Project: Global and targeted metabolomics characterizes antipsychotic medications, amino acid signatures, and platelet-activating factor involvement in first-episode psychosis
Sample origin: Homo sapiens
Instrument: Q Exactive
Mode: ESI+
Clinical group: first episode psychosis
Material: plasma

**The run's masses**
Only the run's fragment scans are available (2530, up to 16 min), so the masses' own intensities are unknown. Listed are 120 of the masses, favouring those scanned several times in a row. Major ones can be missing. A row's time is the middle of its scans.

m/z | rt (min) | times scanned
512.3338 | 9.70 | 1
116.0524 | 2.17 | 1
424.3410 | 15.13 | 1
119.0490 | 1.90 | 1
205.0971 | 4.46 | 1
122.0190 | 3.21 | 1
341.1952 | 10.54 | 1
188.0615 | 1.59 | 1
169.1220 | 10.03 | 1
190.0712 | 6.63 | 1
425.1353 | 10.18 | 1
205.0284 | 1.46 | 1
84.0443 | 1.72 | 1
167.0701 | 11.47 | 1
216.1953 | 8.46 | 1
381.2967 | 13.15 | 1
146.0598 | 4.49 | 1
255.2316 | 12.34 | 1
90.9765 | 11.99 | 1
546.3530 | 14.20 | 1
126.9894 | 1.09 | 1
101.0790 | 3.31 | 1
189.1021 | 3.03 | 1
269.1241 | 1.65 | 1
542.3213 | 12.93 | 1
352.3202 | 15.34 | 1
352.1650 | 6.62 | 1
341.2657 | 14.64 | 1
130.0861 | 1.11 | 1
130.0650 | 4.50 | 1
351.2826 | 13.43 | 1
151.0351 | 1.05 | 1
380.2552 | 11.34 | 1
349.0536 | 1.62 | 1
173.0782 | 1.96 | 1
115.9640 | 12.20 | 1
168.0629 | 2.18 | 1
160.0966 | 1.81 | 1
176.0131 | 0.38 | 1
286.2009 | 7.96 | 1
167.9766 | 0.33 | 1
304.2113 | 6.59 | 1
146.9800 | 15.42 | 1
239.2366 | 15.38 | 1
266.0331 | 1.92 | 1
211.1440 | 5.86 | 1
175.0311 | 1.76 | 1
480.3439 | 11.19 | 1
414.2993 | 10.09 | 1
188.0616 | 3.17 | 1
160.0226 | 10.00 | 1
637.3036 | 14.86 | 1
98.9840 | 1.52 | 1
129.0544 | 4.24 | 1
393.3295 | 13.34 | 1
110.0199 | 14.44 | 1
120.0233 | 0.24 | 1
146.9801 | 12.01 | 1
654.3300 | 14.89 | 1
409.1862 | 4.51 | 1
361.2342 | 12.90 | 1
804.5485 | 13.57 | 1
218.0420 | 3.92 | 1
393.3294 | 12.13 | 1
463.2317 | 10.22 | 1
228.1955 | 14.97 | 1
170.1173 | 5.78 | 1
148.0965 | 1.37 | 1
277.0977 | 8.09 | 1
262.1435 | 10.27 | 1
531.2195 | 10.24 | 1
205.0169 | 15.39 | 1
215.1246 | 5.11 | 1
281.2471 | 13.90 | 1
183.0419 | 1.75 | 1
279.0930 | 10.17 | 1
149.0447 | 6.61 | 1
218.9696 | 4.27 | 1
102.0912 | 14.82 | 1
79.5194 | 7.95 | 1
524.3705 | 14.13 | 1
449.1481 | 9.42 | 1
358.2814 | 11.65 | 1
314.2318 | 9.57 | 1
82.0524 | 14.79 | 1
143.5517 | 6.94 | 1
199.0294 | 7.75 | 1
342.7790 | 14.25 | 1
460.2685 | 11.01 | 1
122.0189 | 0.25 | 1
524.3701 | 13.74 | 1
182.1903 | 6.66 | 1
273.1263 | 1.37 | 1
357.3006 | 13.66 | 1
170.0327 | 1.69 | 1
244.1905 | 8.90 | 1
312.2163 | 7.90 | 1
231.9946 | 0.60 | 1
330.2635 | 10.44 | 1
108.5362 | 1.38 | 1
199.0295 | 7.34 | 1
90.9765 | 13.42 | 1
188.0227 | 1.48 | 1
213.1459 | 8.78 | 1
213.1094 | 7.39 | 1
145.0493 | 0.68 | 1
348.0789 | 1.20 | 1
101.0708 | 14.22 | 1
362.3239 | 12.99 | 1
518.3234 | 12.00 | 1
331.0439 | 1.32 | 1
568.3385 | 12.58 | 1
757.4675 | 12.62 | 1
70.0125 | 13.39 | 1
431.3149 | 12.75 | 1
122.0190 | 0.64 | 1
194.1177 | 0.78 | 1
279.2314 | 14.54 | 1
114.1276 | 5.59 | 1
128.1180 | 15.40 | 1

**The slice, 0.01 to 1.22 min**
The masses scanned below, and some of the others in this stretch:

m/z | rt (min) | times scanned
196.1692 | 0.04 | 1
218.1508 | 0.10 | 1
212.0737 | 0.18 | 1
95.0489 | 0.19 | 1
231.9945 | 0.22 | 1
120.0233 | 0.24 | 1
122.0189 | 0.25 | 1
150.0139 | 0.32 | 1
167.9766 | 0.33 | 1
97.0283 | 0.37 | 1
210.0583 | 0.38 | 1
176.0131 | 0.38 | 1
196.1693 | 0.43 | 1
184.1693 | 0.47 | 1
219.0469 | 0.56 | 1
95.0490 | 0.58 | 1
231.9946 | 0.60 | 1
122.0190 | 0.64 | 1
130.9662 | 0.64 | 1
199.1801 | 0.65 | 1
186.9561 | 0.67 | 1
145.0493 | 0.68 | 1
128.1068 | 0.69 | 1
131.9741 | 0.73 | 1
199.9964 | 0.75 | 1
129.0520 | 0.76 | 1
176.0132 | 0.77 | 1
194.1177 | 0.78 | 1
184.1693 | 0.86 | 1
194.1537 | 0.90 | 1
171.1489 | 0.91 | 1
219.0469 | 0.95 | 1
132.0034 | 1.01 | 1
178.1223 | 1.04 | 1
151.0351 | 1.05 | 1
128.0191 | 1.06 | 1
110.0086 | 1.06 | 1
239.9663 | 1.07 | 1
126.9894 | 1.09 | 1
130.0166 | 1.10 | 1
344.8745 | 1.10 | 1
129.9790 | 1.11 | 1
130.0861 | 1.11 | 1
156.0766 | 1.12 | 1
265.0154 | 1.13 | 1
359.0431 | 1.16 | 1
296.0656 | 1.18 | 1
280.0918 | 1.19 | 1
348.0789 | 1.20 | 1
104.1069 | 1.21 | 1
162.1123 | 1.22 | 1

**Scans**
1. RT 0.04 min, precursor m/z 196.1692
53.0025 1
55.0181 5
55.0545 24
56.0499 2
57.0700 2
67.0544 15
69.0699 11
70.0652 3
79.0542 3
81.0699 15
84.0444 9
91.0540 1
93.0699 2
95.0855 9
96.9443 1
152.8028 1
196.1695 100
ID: Fragment formulas: 95.0855 C7H11+, 84.0444 C4H6NO+, 81.0699 C6H9+, 69.0699 C5H9+, 67.0544 C5H7+, 55.0545 C4H7+. C12H22NO+; most likely C12H21NO as [M+H]+. No structure assigned. Estimated probability 0.75.
Structure candidates for C12H21NO [M+H]+, most likely first:
- 17% 5-[(E)-oct-1-enyl]pyrrolidin-2-one, CCCCCCC=CC1CCC(=O)N1
- 83% not listed

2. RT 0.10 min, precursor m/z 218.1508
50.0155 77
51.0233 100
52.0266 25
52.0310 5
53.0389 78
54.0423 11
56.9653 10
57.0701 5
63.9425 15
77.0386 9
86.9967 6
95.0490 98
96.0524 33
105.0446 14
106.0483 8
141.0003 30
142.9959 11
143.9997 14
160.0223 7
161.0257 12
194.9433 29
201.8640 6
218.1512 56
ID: The ion is C12H21NNaO+. This ion alone may not settle the call. Estimated probability 0.97.

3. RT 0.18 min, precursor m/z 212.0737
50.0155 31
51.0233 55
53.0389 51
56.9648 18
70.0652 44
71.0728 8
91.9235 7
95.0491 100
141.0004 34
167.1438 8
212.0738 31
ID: Fragments: 95.0491 C6H7O+, 70.0652 C4H8N+, 53.0389 C4H5+, 51.0233 C4H3+. Tentative composition C10H14NO2S+. Estimated probability 0.54.
Structure candidates for C10H13NO2S [M+H]+, most likely first:
- 44% 1-(benzenesulfonyl)pyrrolidine, O=S(=O)(c1ccccc1)N1CCCC1
- 56% not listed

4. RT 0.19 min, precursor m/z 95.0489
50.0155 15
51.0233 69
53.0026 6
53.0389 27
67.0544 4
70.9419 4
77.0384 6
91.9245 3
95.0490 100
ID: Assigned product ions: 53.0389 C4H5+, 53.0026 C3HO+, 51.0233 C4H3+. The ion is C6H7O+. Estimated probability 1.00. Class: Phenols.

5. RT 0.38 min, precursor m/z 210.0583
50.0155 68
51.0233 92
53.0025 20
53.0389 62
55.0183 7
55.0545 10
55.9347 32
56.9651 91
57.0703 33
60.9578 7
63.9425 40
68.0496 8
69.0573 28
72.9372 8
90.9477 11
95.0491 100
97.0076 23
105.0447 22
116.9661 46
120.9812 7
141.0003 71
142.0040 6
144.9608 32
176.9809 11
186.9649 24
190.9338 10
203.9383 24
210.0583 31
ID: The ion is C10H12NO2S+. This ion alone may not settle the call. Estimated probability 0.93.

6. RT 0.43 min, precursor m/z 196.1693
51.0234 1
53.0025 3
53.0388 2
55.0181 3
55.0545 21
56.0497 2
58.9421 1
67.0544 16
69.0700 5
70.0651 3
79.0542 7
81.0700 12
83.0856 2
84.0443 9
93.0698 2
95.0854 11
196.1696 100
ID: Fragments: 81.0700 C6H9+, 67.0544 C5H7+, 55.0545 C4H7+. C12H22NO+; most likely C12H21NO as [M+H]+. No structure assigned. Estimated probability 0.75.
Structure candidates for C12H21NO [M+H]+, most likely first:
- 16% 5-[(E)-oct-1-enyl]pyrrolidin-2-one, CCCCCCC=CC1CCC(=O)N1
- 84% not listed

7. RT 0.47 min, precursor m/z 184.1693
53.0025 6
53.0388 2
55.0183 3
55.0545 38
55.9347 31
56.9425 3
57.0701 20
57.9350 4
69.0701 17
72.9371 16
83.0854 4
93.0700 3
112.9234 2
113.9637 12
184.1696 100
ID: Assigned product ions: 83.0854 C6H11+, 69.0701 C5H9+, 57.0701 C4H9+, 55.0545 C4H7+, 55.0183 C3H3O+, 53.0025 C3HO+. The ion is C11H22NO+. Estimated probability 0.98.

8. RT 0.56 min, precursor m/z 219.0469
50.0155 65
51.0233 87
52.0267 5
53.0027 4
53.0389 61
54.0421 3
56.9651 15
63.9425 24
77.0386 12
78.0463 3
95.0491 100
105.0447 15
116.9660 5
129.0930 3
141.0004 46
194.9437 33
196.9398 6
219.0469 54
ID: Fragment formulas: 141.0004 C6H5O2S+, 95.0491 C6H7O+, 77.0386 C6H5+, 53.0389 C4H5+, 51.0233 C4H3+. The ion is C12H11O2S+. Estimated probability 1.00. Class: Benzene and substituted derivatives.

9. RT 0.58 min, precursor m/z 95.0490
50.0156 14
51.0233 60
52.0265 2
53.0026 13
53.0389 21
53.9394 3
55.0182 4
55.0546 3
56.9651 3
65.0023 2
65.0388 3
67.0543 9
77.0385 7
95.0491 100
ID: Fragment formulas: 53.0389 C4H5+, 53.0026 C3HO+, 51.0233 C4H3+. The ion is C6H7O+. Estimated probability 1.00. Class: Phenols. Possibly formed in the source.

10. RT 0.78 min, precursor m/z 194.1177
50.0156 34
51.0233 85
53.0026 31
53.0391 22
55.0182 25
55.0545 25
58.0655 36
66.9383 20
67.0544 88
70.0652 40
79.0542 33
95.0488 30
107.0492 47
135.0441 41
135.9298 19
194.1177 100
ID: Fragments: 135.0441 C8H7O2+, 107.0492 C7H7O+, 70.0652 C4H8N+, 67.0544 C5H7+, 58.0655 C3H8N+, 51.0233 C4H3+. The ion is C11H16NO2+. Estimated probability 0.99.

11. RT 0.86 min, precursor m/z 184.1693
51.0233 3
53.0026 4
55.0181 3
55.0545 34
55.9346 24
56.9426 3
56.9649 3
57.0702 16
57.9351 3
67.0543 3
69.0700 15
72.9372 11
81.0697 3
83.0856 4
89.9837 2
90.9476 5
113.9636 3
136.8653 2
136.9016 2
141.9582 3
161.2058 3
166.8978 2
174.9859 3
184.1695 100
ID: Fragments: 83.0856 C6H11+, 69.0700 C5H9+, 57.0702 C4H9+, 55.0545 C4H7+. The ion is C11H22NO+. Estimated probability 0.98.

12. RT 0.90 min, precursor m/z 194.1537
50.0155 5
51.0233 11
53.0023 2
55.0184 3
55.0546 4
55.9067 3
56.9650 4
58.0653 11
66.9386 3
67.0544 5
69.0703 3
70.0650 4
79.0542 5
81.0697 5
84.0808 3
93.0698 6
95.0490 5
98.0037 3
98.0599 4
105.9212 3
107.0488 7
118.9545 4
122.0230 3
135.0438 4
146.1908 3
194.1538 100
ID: Assigned product ions: 58.0653 C3H8N+, 51.0233 C4H3+. The ion is C12H20NO+. Estimated probability 0.96.

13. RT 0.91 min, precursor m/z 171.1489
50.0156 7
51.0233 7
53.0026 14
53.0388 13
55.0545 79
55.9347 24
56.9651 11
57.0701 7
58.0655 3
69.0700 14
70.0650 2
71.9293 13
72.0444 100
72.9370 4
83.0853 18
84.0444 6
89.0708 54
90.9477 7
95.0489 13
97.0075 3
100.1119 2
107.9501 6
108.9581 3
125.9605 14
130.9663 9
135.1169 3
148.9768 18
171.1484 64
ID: Peaks explained: 89.0708 C3H9N2O+, 83.0853 C6H11+, 72.0444 C3H6NO+, 55.0545 C4H7+. C9H19N2O+; most likely C9H18N2O as [M+H]+. No structure assigned. Estimated probability 0.95.
Structure candidates for C9H18N2O [M+H]+, most likely first:
- 31% 3-Cyclohexyl-1,1-dimethylurea, CN(C)C(=O)NC1CCCCC1
- 3% N,N,4,4,6-pentamethyl-5,6-dihydro-1,3-oxazin-2-amine, CC1CC(C)(C)N=C(N(C)C)O1
- 66% not listed

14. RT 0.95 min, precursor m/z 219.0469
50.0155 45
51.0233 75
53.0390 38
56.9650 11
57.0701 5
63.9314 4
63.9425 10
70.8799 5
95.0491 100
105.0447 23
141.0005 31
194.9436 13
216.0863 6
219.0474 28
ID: Fragment formulas: 95.0491 C6H7O+, 53.0390 C4H5+, 51.0233 C4H3+. The ion is C12H11O2S+. Estimated probability 1.00. Class: Benzene and substituted derivatives.

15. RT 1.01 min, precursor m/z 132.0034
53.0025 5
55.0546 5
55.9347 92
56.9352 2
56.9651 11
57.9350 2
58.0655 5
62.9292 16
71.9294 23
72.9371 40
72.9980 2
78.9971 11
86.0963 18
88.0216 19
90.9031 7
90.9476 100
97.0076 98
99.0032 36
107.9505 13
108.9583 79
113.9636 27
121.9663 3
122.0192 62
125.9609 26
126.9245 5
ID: No confident formula. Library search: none.

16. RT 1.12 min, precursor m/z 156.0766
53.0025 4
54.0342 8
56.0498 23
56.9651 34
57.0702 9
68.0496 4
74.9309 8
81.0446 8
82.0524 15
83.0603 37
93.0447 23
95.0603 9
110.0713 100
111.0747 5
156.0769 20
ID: Assigned product ions: 110.0713 C5H8N3+, 93.0447 C5H5N2+, 83.0603 C4H7N2+, 56.0498 C3H6N+. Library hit: histidine; C6H9N3O2; [M+H]+; NC(Cc1c[nH]cn1)C(=O)O. Regioisomers cannot be ruled out by MS2. Class: Organic acids and derivatives / Carboxylic acids and derivatives.

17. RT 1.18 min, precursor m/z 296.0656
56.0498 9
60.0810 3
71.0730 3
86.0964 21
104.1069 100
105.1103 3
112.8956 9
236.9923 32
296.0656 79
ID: Assigned ions: 236.9923 C5H11KO6P+, 104.1069 C5H14NO+, 86.0964 C5H12N+, 56.0498 C3H6N+. C8H20NO6P, seen as [M+K]+; assigned to Glycero-3-phosphocholine, C[N+](C)(C)CCOP(=O)([O-])OCC(O)CO. Estimated probability 0.94. Class: Glycerophospholipids.
Structure candidates for C8H20NO6P [M+K]+, most likely first:
- 94% Glycero-3-phosphocholine, C[N+](C)(C)CCOP(=O)([O-])OCC(O)CO
- 6% not listed

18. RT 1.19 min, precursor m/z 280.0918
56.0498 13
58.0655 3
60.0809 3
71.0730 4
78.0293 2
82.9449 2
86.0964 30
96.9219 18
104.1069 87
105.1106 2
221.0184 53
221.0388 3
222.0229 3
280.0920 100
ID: Comes out with scan 17, and the two masses fit one molecule, C8H20NO6P, as [M+K]+ there and [M+Na]+ here. Assigned ions: 221.0184 C5H11NaO6P+, 104.1069 C5H14NO+. Glycero-3-phosphocholine, C8H20NO6P, [M+Na]+, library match (level 2). SMILES C[N+](C)(C)CCOP(=O)([O-])OCC(O)CO. (Lipids and lipid-like molecules / Glycerophospholipids)

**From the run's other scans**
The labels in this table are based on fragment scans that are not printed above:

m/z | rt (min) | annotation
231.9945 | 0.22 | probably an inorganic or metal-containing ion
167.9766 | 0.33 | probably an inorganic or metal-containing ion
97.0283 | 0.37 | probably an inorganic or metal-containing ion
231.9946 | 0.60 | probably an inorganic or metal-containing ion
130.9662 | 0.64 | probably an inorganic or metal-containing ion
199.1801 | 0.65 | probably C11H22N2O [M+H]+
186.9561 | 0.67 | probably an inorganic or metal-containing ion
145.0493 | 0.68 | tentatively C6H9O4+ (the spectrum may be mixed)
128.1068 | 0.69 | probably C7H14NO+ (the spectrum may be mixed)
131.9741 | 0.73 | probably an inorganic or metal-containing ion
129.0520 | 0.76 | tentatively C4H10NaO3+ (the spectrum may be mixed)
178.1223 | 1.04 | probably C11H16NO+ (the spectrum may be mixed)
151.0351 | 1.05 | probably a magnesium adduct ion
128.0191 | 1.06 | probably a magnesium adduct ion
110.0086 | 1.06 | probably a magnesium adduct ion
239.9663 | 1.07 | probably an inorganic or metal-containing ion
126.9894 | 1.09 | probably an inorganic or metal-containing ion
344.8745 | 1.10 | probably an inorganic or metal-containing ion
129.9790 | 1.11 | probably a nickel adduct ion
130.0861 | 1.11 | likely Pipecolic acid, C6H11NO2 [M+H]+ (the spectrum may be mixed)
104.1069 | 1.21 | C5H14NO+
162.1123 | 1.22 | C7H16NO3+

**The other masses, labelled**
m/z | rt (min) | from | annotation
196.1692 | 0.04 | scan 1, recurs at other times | probably C12H21NO [M+H]+ (perhaps background, or a peak's tail)
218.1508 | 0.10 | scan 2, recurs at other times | probably C12H21NNaO+ (perhaps background, or a peak's tail)
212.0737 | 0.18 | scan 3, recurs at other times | tentatively C10H14NO2S+ (perhaps background, or a peak's tail)
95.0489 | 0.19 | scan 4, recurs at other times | C6H7O+ (perhaps background, or a peak's tail)
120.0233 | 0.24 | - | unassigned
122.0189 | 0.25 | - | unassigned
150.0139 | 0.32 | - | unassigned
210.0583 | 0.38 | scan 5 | probably C10H12NO2S+
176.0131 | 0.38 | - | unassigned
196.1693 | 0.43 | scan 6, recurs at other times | probably C12H21NO [M+H]+ (perhaps background, or a peak's tail)
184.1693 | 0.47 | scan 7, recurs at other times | C11H22NO+ (perhaps background, or a peak's tail)
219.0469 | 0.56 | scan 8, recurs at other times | C12H11O2S+ (perhaps background, or a peak's tail)
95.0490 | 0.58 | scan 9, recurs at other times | C6H7O+ (perhaps background, or a peak's tail)
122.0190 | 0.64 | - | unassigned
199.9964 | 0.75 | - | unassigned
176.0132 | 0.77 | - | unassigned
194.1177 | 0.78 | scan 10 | C11H16NO2+
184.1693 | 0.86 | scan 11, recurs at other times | C11H22NO+ (perhaps background, or a peak's tail)
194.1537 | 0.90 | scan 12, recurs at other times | C12H20NO+ (perhaps background, or a peak's tail)
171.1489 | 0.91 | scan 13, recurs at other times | probably C9H18N2O [M+H]+ (perhaps background, or a peak's tail)
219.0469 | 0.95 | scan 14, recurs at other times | C12H11O2S+ (perhaps background, or a peak's tail)
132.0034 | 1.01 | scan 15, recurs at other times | unassigned (perhaps background, or a peak's tail)
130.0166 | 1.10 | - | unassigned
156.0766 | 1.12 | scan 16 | putatively histidine, C6H9N3O2 [M+H]+
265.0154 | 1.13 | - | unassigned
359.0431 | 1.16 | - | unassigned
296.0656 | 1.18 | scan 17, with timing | probably [M+K]+ of the molecule that gives 280.0918 (putatively Glycero-3-phosphocholine)
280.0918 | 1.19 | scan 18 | putatively Glycero-3-phosphocholine, C8H20NO6P [M+Na]+
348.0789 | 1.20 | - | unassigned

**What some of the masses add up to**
- At 1.19 min, 2 masses probably come from one molecule, putatively Glycero-3-phosphocholine (C8H20NO6P): 280.0918 [M+Na]+ and 296.0656 [M+K]+.